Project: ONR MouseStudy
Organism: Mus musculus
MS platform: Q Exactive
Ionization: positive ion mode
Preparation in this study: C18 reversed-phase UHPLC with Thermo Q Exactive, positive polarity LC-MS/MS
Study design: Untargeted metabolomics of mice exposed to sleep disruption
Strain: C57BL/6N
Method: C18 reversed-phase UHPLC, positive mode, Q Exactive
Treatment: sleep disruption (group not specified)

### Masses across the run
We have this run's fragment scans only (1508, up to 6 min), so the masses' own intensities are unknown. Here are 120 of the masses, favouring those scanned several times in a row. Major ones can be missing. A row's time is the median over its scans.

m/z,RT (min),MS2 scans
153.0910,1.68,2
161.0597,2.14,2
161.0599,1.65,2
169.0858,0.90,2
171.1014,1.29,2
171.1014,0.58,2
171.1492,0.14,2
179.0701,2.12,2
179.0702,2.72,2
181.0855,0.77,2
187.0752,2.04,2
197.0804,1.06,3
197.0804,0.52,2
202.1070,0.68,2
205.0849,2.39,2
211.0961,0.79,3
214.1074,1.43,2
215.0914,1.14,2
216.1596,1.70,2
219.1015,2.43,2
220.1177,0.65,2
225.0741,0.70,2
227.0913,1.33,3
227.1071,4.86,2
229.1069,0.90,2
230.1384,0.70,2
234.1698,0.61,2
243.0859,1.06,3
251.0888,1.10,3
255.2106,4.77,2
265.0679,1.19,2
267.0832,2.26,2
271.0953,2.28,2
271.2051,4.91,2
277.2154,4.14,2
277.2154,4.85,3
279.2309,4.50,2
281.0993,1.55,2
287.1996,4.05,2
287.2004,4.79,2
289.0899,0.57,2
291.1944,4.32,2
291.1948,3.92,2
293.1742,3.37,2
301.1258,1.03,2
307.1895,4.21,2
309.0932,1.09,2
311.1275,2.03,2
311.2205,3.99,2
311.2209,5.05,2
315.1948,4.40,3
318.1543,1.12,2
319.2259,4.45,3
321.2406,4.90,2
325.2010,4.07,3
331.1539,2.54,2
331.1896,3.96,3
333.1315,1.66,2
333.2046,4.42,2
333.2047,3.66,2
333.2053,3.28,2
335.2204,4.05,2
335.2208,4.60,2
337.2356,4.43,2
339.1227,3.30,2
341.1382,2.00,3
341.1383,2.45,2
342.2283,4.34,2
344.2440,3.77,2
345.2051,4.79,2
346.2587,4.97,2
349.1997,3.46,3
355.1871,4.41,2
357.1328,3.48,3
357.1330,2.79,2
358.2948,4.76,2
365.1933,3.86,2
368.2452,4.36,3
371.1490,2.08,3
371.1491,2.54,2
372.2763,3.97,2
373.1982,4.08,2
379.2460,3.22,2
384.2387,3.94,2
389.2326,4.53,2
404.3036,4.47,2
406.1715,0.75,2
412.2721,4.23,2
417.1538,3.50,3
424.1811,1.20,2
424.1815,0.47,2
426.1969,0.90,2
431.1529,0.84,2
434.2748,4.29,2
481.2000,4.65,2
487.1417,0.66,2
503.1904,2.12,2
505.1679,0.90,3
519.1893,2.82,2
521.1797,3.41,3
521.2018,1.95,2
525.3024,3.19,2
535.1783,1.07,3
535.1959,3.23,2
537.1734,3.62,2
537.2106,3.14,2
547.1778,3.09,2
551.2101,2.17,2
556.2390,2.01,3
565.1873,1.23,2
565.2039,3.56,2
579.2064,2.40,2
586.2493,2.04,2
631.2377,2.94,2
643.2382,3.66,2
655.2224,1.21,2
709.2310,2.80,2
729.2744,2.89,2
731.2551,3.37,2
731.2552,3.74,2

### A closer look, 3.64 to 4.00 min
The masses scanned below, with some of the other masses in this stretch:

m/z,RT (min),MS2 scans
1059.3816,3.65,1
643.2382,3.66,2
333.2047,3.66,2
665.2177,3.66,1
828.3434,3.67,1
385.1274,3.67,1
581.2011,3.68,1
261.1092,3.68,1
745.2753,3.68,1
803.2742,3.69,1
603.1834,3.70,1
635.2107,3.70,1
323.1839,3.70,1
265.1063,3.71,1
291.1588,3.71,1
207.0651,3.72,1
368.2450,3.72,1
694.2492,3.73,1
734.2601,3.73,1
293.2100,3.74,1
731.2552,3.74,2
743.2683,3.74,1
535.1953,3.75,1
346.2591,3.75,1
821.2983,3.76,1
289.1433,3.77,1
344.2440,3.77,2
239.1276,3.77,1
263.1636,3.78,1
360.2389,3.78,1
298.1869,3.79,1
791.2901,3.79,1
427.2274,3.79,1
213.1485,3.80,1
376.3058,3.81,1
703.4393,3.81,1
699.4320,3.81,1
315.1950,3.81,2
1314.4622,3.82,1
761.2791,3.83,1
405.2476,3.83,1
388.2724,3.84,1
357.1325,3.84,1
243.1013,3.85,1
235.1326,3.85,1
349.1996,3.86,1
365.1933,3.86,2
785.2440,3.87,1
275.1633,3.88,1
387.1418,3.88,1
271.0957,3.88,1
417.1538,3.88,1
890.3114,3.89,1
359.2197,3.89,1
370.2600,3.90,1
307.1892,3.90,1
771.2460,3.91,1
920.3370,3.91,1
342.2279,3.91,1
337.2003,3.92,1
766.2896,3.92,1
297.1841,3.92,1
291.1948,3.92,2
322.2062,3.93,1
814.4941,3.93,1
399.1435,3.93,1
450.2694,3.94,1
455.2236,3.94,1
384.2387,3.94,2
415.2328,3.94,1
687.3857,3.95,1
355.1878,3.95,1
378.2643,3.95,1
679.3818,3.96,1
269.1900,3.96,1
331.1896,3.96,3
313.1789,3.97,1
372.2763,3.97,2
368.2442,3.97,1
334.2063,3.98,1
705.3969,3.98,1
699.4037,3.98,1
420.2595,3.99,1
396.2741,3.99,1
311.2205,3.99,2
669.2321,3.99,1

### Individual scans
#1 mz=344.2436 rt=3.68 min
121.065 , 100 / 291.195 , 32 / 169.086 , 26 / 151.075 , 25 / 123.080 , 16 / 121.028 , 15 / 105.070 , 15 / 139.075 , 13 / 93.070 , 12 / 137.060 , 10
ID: Ion C18H34NO5+, likely [M+NH4]+ of C18H30O5; structure open. (p = 0.99).
Annotated peaks:
  m/z 291.195 C18H27O3+ loss of 2 H2O + NH3
  m/z 169.086 C9H13O3+
  m/z 151.075 C9H11O2+
  m/z 139.075 C8H11O2+
  m/z 123.080 C8H11O+
  m/z 121.028 C7H5O2+
  m/z 105.070 C8H9+
  m/z 93.070 C7H9+

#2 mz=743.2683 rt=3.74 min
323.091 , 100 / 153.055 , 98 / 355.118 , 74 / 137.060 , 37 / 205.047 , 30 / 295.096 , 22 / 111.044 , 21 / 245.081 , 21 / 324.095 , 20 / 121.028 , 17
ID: Best ion formula, uncertain: C41H43O13+. This ion alone may not settle the call. (p = 0.59).
Annotated peaks:
  m/z 355.118 C20H19O6+
  m/z 323.091 C19H15O5+
  m/z 295.096 C18H15O4+
  m/z 245.081 C14H13O4+
  m/z 153.055 C8H9O3+
  m/z 121.028 C7H5O2+
  m/z 111.044 C6H7O2+

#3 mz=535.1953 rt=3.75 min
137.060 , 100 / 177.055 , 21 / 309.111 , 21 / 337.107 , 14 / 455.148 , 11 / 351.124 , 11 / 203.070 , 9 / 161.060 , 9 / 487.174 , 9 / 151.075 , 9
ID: Tentatively COc1cc(C2Oc3c(OC)cc(C4Oc5c(OC)cc(C=CC=O)cc5C4CO)cc3C2CO)ccc1O or a related isomer (C30H30O9, [M+H]+). (p = 0.51).
Candidates for C30H30O9 [M+H]+, with the chance of each:
  COc1cc(C2Oc3c(OC)cc(C4Oc5c(OC)cc(C=CC=O)cc5C4CO)cc3C2CO)ccc1O (0.43)
  none of these (0.57)
Annotated peaks:
  m/z 487.174 C29H27O7+ loss of CH4O2
  m/z 455.148 C28H23O6+
  m/z 351.124 C21H19O5+
  m/z 337.107 C20H17O5+
  m/z 309.111 C19H17O4+
  m/z 203.070 C12H11O3+
  m/z 177.055 C10H9O3+
  m/z 161.060 C10H9O2+
  m/z 151.075 C9H11O2+

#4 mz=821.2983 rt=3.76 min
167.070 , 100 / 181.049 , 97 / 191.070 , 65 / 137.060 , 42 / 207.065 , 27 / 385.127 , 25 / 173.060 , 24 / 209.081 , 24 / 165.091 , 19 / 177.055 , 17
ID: Best ion formula, uncertain: C43H49O16+. (p = 0.78).
Annotated peaks:
  m/z 385.127 C21H21O7+
  m/z 209.081 C11H13O4+
  m/z 207.065 C11H11O4+
  m/z 191.070 C11H11O3+
  m/z 181.049 C9H9O4+
  m/z 177.055 C10H9O3+
  m/z 173.060 C11H9O2+
  m/z 167.070 C9H11O3+
  m/z 165.091 C10H13O2+

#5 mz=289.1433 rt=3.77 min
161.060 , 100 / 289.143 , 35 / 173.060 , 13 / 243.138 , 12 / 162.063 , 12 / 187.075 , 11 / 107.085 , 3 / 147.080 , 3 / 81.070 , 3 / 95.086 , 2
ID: Tentatively CC1(C(=O)O)CCCC2(C)c3ccc(O)cc3C(=O)CC12 (C17H20O4, [M+H]+). (p = 0.65). Likely class: Prenol lipids.
Candidates for C17H20O4 [M+H]+, with the chance of each:
  CC1(C(=O)O)CCCC2(C)c3ccc(O)cc3C(=O)CC12 (0.65)
  CC1(C(=O)O)CCCC2(C)c3cc(O)ccc3C(=O)CC12 (in silico) (0.03)
  none of these (0.32)
Annotated peaks:
  m/z 289.143 C17H21O4+ (precursor)
  m/z 243.138 C16H19O2+ loss of CH2O2
  m/z 187.075 C12H11O2+
  m/z 173.060 C11H9O2+
  m/z 161.060 C10H9O2+

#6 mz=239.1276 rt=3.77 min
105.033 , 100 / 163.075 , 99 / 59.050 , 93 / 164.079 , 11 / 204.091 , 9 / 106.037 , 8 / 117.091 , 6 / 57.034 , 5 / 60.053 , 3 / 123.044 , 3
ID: Ion C13H19O4+, likely [M+H]+ of C13H18O4; structure open. (p = 0.97).
Candidates for C13H18O4 [M+H]+, with the chance of each:
  1-(1-hydroxypropan-2-yloxy)propan-2-yl benzoate, CC(CO)OCC(C)OC(=O)c1ccccc1 (0.05)
  3-(3-hydroxypropoxy)propyl benzoate, O=C(OCCCOCCCO)c1ccccc1 (0.04)
  1-(2-hydroxypropoxy)propan-2-yl benzoate, CC(O)COCC(C)OC(=O)c1ccccc1 (0.03)
  none of these (0.88)
Annotated peaks:
  m/z 163.075 C10H11O2+ loss of C3H8O2
  m/z 117.091 C6H13O2+
  m/z 105.033 C7H5O+
  m/z 59.050 C3H7O+
  m/z 57.034 C3H5O+

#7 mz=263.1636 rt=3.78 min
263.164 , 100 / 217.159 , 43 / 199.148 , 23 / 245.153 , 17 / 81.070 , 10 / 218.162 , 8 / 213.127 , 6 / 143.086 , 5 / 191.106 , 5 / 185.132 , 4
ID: Ion C16H23O3+, likely [M+H]+ of C16H22O3; structure open. (p = 0.89).
Annotated peaks:
  m/z 263.164 C16H23O3+ (precursor)
  m/z 245.153 C16H21O2+ loss of H2O
  m/z 217.159 C15H21O+ loss of CH2O2
  m/z 213.127 C15H17O+
  m/z 199.148 C15H19+ loss of CH2O2 + H2O
  m/z 191.106 C12H15O2+ loss of C4H8O
  m/z 185.132 C14H17+ loss of C2H6O3
  m/z 143.086 C11H11+
  m/z 81.070 C6H9+

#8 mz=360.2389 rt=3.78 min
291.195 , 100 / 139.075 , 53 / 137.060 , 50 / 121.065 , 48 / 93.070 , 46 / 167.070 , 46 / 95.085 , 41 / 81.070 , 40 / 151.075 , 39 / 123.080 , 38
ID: Ion C18H34NO6+, likely [M+NH4]+ of C18H30O6; structure open. (p = 0.76).
Annotated peaks:
  m/z 167.070 C9H11O3+
  m/z 151.075 C9H11O2+
  m/z 139.075 C8H11O2+
  m/z 123.080 C8H11O+
  m/z 95.085 C7H11+
  m/z 93.070 C7H9+
  m/z 81.070 C6H9+

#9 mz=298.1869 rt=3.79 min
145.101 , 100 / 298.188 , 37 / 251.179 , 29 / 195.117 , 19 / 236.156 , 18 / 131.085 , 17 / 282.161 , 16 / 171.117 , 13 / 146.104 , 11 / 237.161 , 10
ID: Not annotated.

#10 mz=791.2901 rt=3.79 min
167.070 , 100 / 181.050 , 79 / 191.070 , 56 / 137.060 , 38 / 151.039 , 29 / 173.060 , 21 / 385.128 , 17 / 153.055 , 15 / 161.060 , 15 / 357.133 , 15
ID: Best ion formula, uncertain: C42H47O15+. (p = 0.83).
Annotated peaks:
  m/z 385.128 C21H21O7+
  m/z 357.133 C20H21O6+
  m/z 191.070 C11H11O3+
  m/z 181.050 C9H9O4+
  m/z 173.060 C11H9O2+
  m/z 167.070 C9H11O3+
  m/z 161.060 C10H9O2+
  m/z 153.055 C8H9O3+
  m/z 151.039 C8H7O3+

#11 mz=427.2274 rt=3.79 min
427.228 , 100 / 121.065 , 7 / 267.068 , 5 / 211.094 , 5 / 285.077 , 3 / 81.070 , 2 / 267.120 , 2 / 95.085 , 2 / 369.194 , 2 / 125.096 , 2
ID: Ion C20H36NaO8+, likely [M+Na]+ of C20H36O8; structure open. This scan alone may not settle the call. (p = 0.72).
Annotated peaks:
  m/z 427.228 C20H36NaO8+ (precursor)
  m/z 267.120 C12H20NaO5+
  m/z 211.094 C9H16NaO4+
  m/z 125.096 C8H13O+
  m/z 95.085 C7H11+
  m/z 81.070 C6H9+

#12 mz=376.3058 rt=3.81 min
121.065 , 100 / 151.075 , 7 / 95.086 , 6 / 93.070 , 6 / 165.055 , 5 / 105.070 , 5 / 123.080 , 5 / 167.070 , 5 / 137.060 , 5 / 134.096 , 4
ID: Best ion formula, uncertain: C20H42NO5+. This scan alone may not settle the call. (p = 0.67).
Candidates for C20H38O5 [M+NH4]+, with the chance of each:
  3-(10-hydroxydecanoyloxy)decanoic acid, CCCCCCCC(CC(=O)O)OC(=O)CCCCCCCCCO (0.19)
  none of these (0.81)
Annotated peaks:
  m/z 167.070 C9H11O3+
  m/z 151.075 C9H11O2+
  m/z 123.080 C8H11O+
  m/z 105.070 C8H9+
  m/z 95.086 C7H11+
  m/z 93.070 C7H9+

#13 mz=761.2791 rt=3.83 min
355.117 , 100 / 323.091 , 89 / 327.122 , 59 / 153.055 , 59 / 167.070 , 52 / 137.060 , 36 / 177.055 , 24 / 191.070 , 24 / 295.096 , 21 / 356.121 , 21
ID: Best ion formula, uncertain: C41H45O14+. (p = 0.78).
Annotated peaks:
  m/z 355.117 C20H19O6+
  m/z 327.122 C19H19O5+
  m/z 323.091 C19H15O5+
  m/z 295.096 C18H15O4+
  m/z 191.070 C11H11O3+
  m/z 177.055 C10H9O3+
  m/z 167.070 C9H11O3+
  m/z 153.055 C8H9O3+

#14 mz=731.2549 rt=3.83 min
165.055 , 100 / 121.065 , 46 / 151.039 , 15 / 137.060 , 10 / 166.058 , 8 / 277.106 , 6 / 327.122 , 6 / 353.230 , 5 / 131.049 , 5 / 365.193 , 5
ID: Best ion formula, uncertain: C36H43O16+. (p = 0.69).
Annotated peaks:
  m/z 353.230 C20H33O5+
  m/z 327.122 C19H19O5+
  m/z 277.106 C15H17O5+
  m/z 165.055 C9H9O3+
  m/z 151.039 C8H7O3+
  m/z 131.049 C9H7O+

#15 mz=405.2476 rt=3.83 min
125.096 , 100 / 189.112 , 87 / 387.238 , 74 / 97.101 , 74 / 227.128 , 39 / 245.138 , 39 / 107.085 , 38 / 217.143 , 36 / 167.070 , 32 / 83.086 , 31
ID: Elutes with scan 11, and the two masses fit one molecule, C20H36O8, as [M+Na]+ there and [M+H]+ here. So this ion is probably C20H37O8+.
Annotated peaks:
  m/z 387.238 C20H35O7+ loss of H2O
  m/z 245.138 C12H21O5+
  m/z 227.128 C12H19O4+
  m/z 217.143 C11H21O4+
  m/z 189.112 C9H17O4+
  m/z 167.070 C9H11O3+
  m/z 125.096 C8H13O+
  m/z 107.085 C8H11+
  m/z 97.101 C7H13+
  m/z 83.086 C6H11+

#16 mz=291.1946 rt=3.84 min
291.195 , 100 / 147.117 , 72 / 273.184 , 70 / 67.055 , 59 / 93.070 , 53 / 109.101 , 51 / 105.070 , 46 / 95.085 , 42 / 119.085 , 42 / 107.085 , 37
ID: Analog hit: FA 18:4;O | [M+H-H2O]+ | delta +15.9949 | +O. That gives C18H27O3+. The link is tentative.
Annotated peaks:
  m/z 291.195 C18H27O3+ (precursor)
  m/z 273.184 C18H25O2+ loss of H2O
  m/z 147.117 C11H15+
  m/z 119.085 C9H11+
  m/z 109.101 C8H13+
  m/z 107.085 C8H11+
  m/z 105.070 C8H9+
  m/z 95.085 C7H11+
  m/z 93.070 C7H9+
  m/z 67.055 C5H7+

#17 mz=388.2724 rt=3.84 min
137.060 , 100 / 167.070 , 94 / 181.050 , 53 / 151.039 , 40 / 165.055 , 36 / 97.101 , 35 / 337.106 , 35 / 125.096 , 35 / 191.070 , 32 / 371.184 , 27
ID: Fragments with one fitting formula: 97.101 C7H13+.

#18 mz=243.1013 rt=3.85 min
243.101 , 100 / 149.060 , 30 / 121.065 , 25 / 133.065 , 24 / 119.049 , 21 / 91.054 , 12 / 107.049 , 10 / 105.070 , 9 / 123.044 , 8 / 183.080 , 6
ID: [M+H]+ of C15H14O3; probably Pinostilbene, COc1cc(O)cc(C=Cc2ccc(O)cc2)c1 or a near isomer. (p = 0.79). Likely class: Stilbenes.
Candidates for C15H14O3 [M+H]+, with the chance of each:
  Pinostilbene, COc1cc(O)cc(C=Cc2ccc(O)cc2)c1 (0.37)
  3-[2-(2-hydroxyphenyl)ethenyl]-5-methoxyphenol, COc1cc(O)cc(C=Cc2ccccc2O)c1 (0.11)
  Desoxyrhapontigenin, COc1ccc(C=Cc2cc(O)cc(O)c2)cc1 (0.05)
  3-[(E)-2-(3-hydroxyphenyl)ethenyl]-5-methoxyphenol, COc1cc(O)cc(C=Cc2cccc(O)c2)c1 (0.03)
  none of these (0.44)
Annotated peaks:
  m/z 243.101 C15H15O3+ (precursor)
  m/z 183.080 C13H11O+ loss of C2H4O2
  m/z 149.060 C9H9O2+ loss of C6H6O
  m/z 133.065 C9H9O+
  m/z 123.044 C7H7O2+
  m/z 119.049 C8H7O+
  m/z 107.049 C7H7O+
  m/z 105.070 C8H9+
  m/z 91.054 C7H7+

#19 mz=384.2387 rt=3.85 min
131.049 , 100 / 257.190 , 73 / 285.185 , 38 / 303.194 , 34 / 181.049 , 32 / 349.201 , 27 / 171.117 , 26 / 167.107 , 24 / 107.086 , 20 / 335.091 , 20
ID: Ion C20H34NO6+, likely [M+NH4]+ of C20H30O6; structure open. (p = 0.85).
Annotated peaks:
  m/z 349.201 C20H29O5+ loss of H2O + NH3
  m/z 303.194 C19H27O3+
  m/z 285.185 C19H25O2+
  m/z 257.190 C18H25O+
  m/z 181.049 C9H9O4+
  m/z 171.117 C13H15+
  m/z 167.107 C10H15O2+
  m/z 131.049 C9H7O+
  m/z 107.086 C8H11+

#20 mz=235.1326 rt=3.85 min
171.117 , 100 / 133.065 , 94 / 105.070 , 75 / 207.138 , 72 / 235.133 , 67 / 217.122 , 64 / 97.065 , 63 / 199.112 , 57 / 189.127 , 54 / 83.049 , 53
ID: The ion is C14H19O3+. (p = 1.00).
Annotated peaks:
  m/z 235.133 C14H19O3+ (precursor)
  m/z 217.122 C14H17O2+ loss of H2O
  m/z 207.138 C13H19O2+ loss of CO
  m/z 199.112 C14H15O+ loss of 2 H2O
  m/z 189.127 C13H17O+ loss of CH2O2
  m/z 171.117 C13H15+ loss of CH2O2 + H2O
  m/z 133.065 C9H9O+
  m/z 105.070 C8H9+
  m/z 97.065 C6H9O+
  m/z 83.049 C5H7O+

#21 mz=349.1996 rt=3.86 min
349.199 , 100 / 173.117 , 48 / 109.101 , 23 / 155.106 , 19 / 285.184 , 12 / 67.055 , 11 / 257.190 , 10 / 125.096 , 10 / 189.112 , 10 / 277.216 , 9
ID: Appears at about the same time as scan 19, and together they fit one molecule, C20H30O6, as [M+NH4]+ there and [M+H-H2O]+ here. From this scan alone: Best ion formula, uncertain: C18H30NaO5+. (p = 0.67).
Annotated peaks:
  m/z 349.199 C18H30NaO5+ (precursor)
  m/z 285.184 C17H26NaO2+ loss of CH2O2 + H2O
  m/z 257.190 C18H25O+
  m/z 189.112 C9H17O4+
  m/z 173.117 C9H17O3+
  m/z 155.106 C9H15O2+
  m/z 125.096 C8H13O+
  m/z 109.101 C8H13+
  m/z 67.055 C5H7+

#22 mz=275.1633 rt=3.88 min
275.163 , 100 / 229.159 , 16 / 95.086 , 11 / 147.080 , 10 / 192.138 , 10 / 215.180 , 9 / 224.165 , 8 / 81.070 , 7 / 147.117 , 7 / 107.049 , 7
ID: The ion is C17H23O3+. (p = 1.00).
Annotated peaks:
  m/z 275.163 C17H23O3+ (precursor)
  m/z 229.159 C16H21O+ loss of CH2O2
  m/z 147.117 C11H15+
  m/z 147.080 C10H11O+
  m/z 107.049 C7H7O+
  m/z 95.086 C7H11+
  m/z 81.070 C6H9+

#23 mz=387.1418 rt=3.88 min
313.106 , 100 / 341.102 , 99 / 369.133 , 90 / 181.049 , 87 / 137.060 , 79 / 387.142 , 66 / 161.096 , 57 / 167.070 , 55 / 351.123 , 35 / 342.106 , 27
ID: Ion C21H23O7+, likely [M+H]+ of C21H22O7; structure open. (p = 0.95).
Annotated peaks:
  m/z 387.142 C21H23O7+ (precursor)
  m/z 369.133 C21H21O6+ loss of H2O
  m/z 351.123 C21H19O5+ loss of 2 H2O
  m/z 341.102 C19H17O6+ loss of C2H6O
  m/z 313.106 C18H17O5+ loss of C3H6O2
  m/z 181.049 C9H9O4+
  m/z 167.070 C9H11O3+
  m/z 161.096 C11H13O+

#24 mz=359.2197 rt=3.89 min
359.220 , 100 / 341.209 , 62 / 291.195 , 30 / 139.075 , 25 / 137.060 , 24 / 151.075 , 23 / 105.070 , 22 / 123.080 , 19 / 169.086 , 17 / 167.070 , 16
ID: Best ion formula, uncertain: C20H32NaO4+. This scan alone may not settle the call. (p = 0.85).
Annotated peaks:
  m/z 359.220 C20H32NaO4+ (precursor)
  m/z 341.209 C20H30NaO3+ loss of H2O
  m/z 291.195 C18H27O3+ loss of C2H5NaO
  m/z 169.086 C9H13O3+
  m/z 167.070 C9H11O3+
  m/z 151.075 C9H11O2+
  m/z 139.075 C8H11O2+
  m/z 123.080 C8H11O+
  m/z 105.070 C8H9+

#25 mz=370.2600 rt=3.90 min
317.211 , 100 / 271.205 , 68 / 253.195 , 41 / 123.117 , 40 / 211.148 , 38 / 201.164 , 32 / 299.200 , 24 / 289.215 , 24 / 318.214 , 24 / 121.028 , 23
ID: Ion C20H36NO5+, likely [M+NH4]+ of C20H32O5; structure open. (p = 0.97).
Annotated peaks:
  m/z 317.211 C20H29O3+ loss of 2 H2O + NH3
  m/z 299.200 C20H27O2+
  m/z 289.215 C19H29O2+
  m/z 271.205 C19H27O+
  m/z 253.195 C19H25+
  m/z 201.164 C15H21+
  m/z 123.117 C9H15+
  m/z 121.028 C7H5O2+

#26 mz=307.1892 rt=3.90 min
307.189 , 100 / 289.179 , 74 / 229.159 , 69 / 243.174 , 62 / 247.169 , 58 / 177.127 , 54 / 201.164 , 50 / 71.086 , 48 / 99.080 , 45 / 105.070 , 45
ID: The ion is C18H27O4+. (p = 1.00).
Annotated peaks:
  m/z 307.189 C18H27O4+ (precursor)
  m/z 289.179 C18H25O3+ loss of H2O
  m/z 247.169 C16H23O2+ loss of C2H4O2
  m/z 243.174 C17H23O+ loss of CH2O2 + H2O
  m/z 229.159 C16H21O+ loss of C2H6O3
  m/z 201.164 C15H21+
  m/z 177.127 C12H17O+
  m/z 105.070 C8H9+
  m/z 99.080 C6H11O+
  m/z 71.086 C5H11+

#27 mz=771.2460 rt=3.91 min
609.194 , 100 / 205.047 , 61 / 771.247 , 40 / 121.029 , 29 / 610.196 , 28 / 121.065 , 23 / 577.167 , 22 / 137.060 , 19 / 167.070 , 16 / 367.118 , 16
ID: Best ion formula, uncertain: C36H44NaO17+. This ion alone may not settle the call. (p = 0.73).
Annotated peaks:
  m/z 771.247 C36H44NaO17+ (precursor)
  m/z 609.194 C30H34NaO12+
  m/z 577.167 C29H30NaO11+
  m/z 367.118 C21H19O6+
  m/z 205.047 C9H10NaO4+
  m/z 167.070 C9H11O3+
  m/z 121.029 C7H5O2+

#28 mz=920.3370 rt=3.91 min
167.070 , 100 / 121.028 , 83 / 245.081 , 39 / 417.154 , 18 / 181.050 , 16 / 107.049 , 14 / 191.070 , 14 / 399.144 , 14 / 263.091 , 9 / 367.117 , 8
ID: Ion C47H54NO18+, likely [M+NH4]+ of C47H50O18; structure open. (p = 0.77).
Annotated peaks:
  m/z 417.154 C22H25O8+
  m/z 399.144 C22H23O7+
  m/z 367.117 C21H19O6+
  m/z 263.091 C14H15O5+
  m/z 245.081 C14H13O4+
  m/z 191.070 C11H11O3+
  m/z 181.050 C9H9O4+
  m/z 167.070 C9H11O3+
  m/z 121.028 C7H5O2+
  m/z 107.049 C7H7O+

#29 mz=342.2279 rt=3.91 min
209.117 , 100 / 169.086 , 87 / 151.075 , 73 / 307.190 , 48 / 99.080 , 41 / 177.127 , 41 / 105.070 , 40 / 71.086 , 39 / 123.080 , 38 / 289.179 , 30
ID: Ion C18H32NO5+, likely [M+NH4]+ of C18H28O5; structure open. (p = 0.98).
Annotated peaks:
  m/z 307.190 C18H27O4+ loss of H2O + NH3
  m/z 289.179 C18H25O3+ loss of 2 H2O + NH3
  m/z 209.117 C12H17O3+
  m/z 177.127 C12H17O+
  m/z 169.086 C9H13O3+
  m/z 151.075 C9H11O2+
  m/z 123.080 C8H11O+
  m/z 105.070 C8H9+
  m/z 99.080 C6H11O+
  m/z 71.086 C5H11+

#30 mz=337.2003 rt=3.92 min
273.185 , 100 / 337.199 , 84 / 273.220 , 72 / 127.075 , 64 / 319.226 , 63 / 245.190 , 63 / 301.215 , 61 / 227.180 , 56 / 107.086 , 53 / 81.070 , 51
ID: The ion is C19H29O5+. This ion alone may not settle the call. (p = 0.95).
Annotated peaks:
  m/z 337.199 C19H29O5+ (precursor)
  m/z 273.185 C18H25O2+ loss of CH2O2 + H2O
  m/z 245.190 C17H25O+ loss of C2H4O4
  m/z 227.180 C17H23+
  m/z 127.075 C7H11O2+
  m/z 107.086 C8H11+
  m/z 81.070 C6H9+

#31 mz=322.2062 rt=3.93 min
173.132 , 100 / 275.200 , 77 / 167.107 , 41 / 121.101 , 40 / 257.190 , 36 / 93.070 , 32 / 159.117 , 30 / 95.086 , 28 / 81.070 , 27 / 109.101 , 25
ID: Fragments with one fitting formula: 173.132 C13H17+, 159.117 C12H15+, 121.101 C9H13+, 109.101 C8H13+, 95.086 C7H11+, 93.070 C7H9+, 81.070 C6H9+.

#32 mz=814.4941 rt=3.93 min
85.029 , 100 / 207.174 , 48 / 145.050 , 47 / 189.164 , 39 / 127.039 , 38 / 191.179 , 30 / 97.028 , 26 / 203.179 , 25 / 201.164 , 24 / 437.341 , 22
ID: Tentatively Caryocaroside II-1, CC1(C)CCC2(C(=O)O)CCC3(C)C(=CCC4C5(C)CCC(OC6OC(CO)C(O)C(OC7OC(CO)C(O)C(O)C7O)C6O)C(C)(CO)C5CCC43C)C2C1 or a related isomer (C42H68O14, [M+NH4]+). (p = 0.52). Likely class: Prenol lipids.
Annotated peaks:
  m/z 437.341 C30H45O2+
  m/z 207.174 C14H23O+
  m/z 203.179 C15H23+
  m/z 201.164 C15H21+
  m/z 191.179 C14H23+
  m/z 189.164 C14H21+
  m/z 145.050 C6H9O4+
  m/z 127.039 C6H7O3+
  m/z 97.028 C5H5O2+
  m/z 85.029 C4H5O2+

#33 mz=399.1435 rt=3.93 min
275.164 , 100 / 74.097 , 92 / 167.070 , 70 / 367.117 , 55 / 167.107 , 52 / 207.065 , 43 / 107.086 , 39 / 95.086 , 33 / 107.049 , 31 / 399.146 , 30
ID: The ion is C22H23O7+. (p = 0.90).
Annotated peaks:
  m/z 399.146 C22H23O7+ (precursor)
  m/z 367.117 C21H19O6+ loss of CH4O
  m/z 207.065 C11H11O4+
  m/z 167.107 C10H15O2+
  m/z 167.070 C9H11O3+
  m/z 107.086 C8H11+
  m/z 107.049 C7H7O+
  m/z 95.086 C7H11+

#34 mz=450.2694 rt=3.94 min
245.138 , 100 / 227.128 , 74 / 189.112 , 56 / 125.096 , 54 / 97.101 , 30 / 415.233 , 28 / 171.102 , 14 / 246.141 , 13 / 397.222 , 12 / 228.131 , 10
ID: Best ion formula, uncertain: C21H40NO9+.
Annotated peaks:
  m/z 415.233 C21H35O8+ loss of H2O + NH3
  m/z 397.222 C21H33O7+ loss of 2 H2O + NH3
  m/z 245.138 C12H21O5+
  m/z 227.128 C12H19O4+
  m/z 189.112 C9H17O4+
  m/z 171.102 C9H15O3+
  m/z 125.096 C8H13O+
  m/z 97.101 C7H13+

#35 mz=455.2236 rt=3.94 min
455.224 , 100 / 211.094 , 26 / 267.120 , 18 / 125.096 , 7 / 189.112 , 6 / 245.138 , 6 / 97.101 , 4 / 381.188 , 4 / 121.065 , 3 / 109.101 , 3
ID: Best ion formula, uncertain: C21H36NaO9+.
Annotated peaks:
  m/z 455.224 C21H36NaO9+ (precursor)
  m/z 267.120 C12H20NaO5+
  m/z 245.138 C12H21O5+
  m/z 211.094 C9H16NaO4+
  m/z 189.112 C9H17O4+
  m/z 125.096 C8H13O+
  m/z 109.101 C8H13+
  m/z 97.101 C7H13+

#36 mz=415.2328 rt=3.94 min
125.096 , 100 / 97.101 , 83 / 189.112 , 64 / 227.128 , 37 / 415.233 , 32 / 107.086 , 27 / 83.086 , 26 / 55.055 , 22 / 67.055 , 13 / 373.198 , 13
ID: The ion is C21H35O8+. (p = 0.94).
Annotated peaks:
  m/z 415.233 C21H35O8+ (precursor)
  m/z 227.128 C12H19O4+
  m/z 189.112 C9H17O4+
  m/z 125.096 C8H13O+
  m/z 107.086 C8H11+
  m/z 97.101 C7H13+
  m/z 83.086 C6H11+
  m/z 67.055 C5H7+
  m/z 55.055 C4H7+

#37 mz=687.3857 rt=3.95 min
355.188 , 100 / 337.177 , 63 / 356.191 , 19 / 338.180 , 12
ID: The ion is C40H56NaO8+. (p = 0.96).
Annotated peaks:
  m/z 337.177 C20H26NaO3+

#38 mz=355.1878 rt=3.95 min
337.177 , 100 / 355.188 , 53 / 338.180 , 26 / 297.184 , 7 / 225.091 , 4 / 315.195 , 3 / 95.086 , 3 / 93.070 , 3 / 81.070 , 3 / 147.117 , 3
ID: Ion C20H28NaO4+, likely [M+Na]+ of C20H28O4; structure open. (p = 0.95).
Annotated peaks:
  m/z 355.188 C20H28NaO4+ (precursor)
  m/z 337.177 C20H26NaO3+ loss of H2O

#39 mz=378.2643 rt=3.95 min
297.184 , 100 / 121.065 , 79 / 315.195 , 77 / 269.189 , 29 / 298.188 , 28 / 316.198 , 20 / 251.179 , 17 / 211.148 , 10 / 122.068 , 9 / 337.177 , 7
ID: Best ion formula, uncertain: C22H36NO4+. (p = 0.63).
Annotated peaks:
  m/z 315.195 C20H27O3+
  m/z 297.184 C20H25O2+
  m/z 269.189 C19H25O+
  m/z 251.179 C19H23+

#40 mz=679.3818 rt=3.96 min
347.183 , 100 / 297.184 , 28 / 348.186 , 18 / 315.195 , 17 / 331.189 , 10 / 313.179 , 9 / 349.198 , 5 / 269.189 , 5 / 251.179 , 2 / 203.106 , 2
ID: Formula candidates: C38H56NaO9+, score 0.09.

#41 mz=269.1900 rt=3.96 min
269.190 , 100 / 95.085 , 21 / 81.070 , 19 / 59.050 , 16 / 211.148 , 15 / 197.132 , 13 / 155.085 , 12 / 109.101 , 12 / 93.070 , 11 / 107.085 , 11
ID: The ion is C19H25O+. (p = 1.00).
Annotated peaks:
  m/z 269.190 C19H25O+ (precursor)
  m/z 211.148 C16H19+ loss of C3H6O
  m/z 197.132 C15H17+ loss of C4H8O
  m/z 155.085 C12H11+
  m/z 109.101 C8H13+
  m/z 107.085 C8H11+
  m/z 95.085 C7H11+
  m/z 93.070 C7H9+
  m/z 81.070 C6H9+
  m/z 59.050 C3H7O+

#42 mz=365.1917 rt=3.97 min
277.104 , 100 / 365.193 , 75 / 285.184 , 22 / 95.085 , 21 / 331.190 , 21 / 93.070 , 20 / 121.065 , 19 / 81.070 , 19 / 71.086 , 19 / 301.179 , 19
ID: Comes out with scan 8, and together they fit one molecule, C18H30O6, as [M+NH4]+ there and [M+Na]+ here. Going by this scan only: Fragments with one fitting formula: 95.085 C7H11+, 93.070 C7H9+, 81.070 C6H9+, 71.086 C5H11+. Formula candidates: C18H30NaO6+, score 0.24.

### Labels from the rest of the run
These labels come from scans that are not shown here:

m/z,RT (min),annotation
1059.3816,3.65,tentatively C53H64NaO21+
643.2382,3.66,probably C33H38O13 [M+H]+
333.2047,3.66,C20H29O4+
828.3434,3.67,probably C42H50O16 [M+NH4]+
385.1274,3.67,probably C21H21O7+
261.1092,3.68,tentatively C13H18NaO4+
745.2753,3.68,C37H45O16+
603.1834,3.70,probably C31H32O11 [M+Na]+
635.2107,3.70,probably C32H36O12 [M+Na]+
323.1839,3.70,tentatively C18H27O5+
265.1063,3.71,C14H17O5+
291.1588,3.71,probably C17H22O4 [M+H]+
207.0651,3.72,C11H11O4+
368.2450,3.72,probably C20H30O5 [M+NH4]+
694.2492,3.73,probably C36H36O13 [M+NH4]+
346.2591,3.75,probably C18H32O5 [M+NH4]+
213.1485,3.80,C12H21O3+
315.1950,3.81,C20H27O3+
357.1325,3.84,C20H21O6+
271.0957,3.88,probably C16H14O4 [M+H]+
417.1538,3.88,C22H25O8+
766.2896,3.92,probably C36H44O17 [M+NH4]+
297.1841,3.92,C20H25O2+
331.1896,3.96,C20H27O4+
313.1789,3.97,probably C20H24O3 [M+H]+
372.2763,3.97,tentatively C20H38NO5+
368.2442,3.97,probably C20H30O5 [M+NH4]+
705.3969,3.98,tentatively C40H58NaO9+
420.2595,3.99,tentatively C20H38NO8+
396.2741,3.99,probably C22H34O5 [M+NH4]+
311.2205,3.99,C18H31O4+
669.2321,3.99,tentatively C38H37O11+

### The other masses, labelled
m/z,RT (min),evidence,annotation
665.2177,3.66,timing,probably [M+Na]+ of the molecule that gives 643.2382 (C33H38O13)
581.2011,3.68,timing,probably [M+H]+ of the molecule that gives 603.1834 (C31H32O11)
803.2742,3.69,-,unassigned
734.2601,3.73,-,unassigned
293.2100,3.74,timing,probably [M+H-2H2O]+ of the molecule that gives 346.2591 (C18H32O5)
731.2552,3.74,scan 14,tentatively C36H43O16+
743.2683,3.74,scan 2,tentatively C41H43O13+
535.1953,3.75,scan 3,"tentatively COc1cc(C2Oc3c(OC)cc(C4Oc5c(OC)cc(C=CC=O)cc5C4CO)cc3C2CO)ccc1O or an isomer, C30H30O9 [M+H]+"
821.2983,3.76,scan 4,tentatively C43H49O16+
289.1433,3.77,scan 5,"tentatively CC1(C(=O)O)CCCC2(C)c3ccc(O)cc3C(=O)CC12, C17H20O4 [M+H]+"
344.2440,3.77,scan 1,probably C18H30O5 [M+NH4]+
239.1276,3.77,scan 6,probably C13H18O4 [M+H]+
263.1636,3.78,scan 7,probably C16H22O3 [M+H]+
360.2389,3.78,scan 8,probably C18H30O6 [M+NH4]+
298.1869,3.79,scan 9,unassigned
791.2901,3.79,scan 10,tentatively C42H47O15+
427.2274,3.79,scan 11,probably C20H36O8 [M+Na]+
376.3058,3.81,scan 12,tentatively C20H42NO5+
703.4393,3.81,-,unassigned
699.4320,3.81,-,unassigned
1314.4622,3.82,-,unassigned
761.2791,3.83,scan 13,tentatively C41H45O14+
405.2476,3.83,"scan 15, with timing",probably [M+H]+ of the molecule that gives 427.2274 (C20H36O8)
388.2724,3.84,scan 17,unassigned
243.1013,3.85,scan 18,"likely Pinostilbene or an isomer, C15H14O3 [M+H]+"
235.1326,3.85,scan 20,C14H19O3+
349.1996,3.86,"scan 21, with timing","tentatively C18H30NaO5+, though it may just be [M+H-H2O]+ of the molecule that gives 384.2387 (C20H30O6)"
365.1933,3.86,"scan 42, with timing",probably [M+Na]+ of the molecule that gives 360.2389 (C18H30O6)
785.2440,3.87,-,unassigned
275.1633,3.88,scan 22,C17H23O3+
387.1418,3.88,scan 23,probably C21H22O7 [M+H]+
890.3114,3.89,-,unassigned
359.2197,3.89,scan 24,tentatively C20H32NaO4+
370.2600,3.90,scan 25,probably C20H32O5 [M+NH4]+
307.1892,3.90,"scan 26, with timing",probably [M+H-H2O]+ of the molecule that gives 342.2279 (C18H28O5)
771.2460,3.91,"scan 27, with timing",probably [M+Na]+ of the molecule that gives 766.2896 (C36H44O17)
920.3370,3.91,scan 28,probably C47H50O18 [M+NH4]+
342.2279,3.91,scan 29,probably C18H28O5 [M+NH4]+
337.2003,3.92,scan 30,probably C19H29O5+
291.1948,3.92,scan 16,C18H27O3+
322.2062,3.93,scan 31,unassigned
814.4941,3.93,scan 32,"tentatively Caryocaroside II-1 or an isomer, C42H68O14 [M+NH4]+"
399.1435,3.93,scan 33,C22H23O7+
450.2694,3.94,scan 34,tentatively C21H40NO9+
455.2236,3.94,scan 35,tentatively C21H36NaO9+
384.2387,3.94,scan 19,probably C20H30O6 [M+NH4]+
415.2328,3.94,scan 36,C21H35O8+
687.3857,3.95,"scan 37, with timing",probably [2M+Na]+ of the molecule that gives 355.1878 (C20H28O4)
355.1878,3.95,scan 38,probably C20H28O4 [M+Na]+
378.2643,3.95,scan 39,tentatively C22H36NO4+
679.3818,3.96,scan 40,unassigned
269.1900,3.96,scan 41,C19H25O+
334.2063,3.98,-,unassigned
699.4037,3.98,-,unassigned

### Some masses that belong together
- At 3.66 min, 2 masses probably come from one molecule, C33H38O13: 643.2382 [M+H]+ and 665.2177 [M+Na]+.
- At 3.70 min, 2 masses probably come from one molecule, C31H32O11: 603.1834 [M+Na]+ and 581.2011 [M+H]+.
- At 3.75 min, 2 masses probably come from one molecule, C18H32O5: 346.2591 [M+NH4]+ and 293.2100 [M+H-2H2O]+.
- At 3.78 min, 2 masses probably come from one molecule, C18H30O6: 360.2389 [M+NH4]+ and 365.1933 [M+Na]+.
- At 3.79 min, 2 masses probably come from one molecule, C20H36O8: 427.2274 [M+Na]+ and 405.2476 [M+H]+.
- At 3.91 min, 2 masses probably come from one molecule, C18H28O5: 342.2279 [M+NH4]+ and 307.1892 [M+H-H2O]+.
- At 3.92 min, 2 masses probably come from one molecule, C36H44O17: 766.2896 [M+NH4]+ and 771.2460 [M+Na]+.
- At 3.95 min, 2 masses probably come from one molecule, C20H28O4: 355.1878 [M+Na]+ and 687.3857 [2M+Na]+.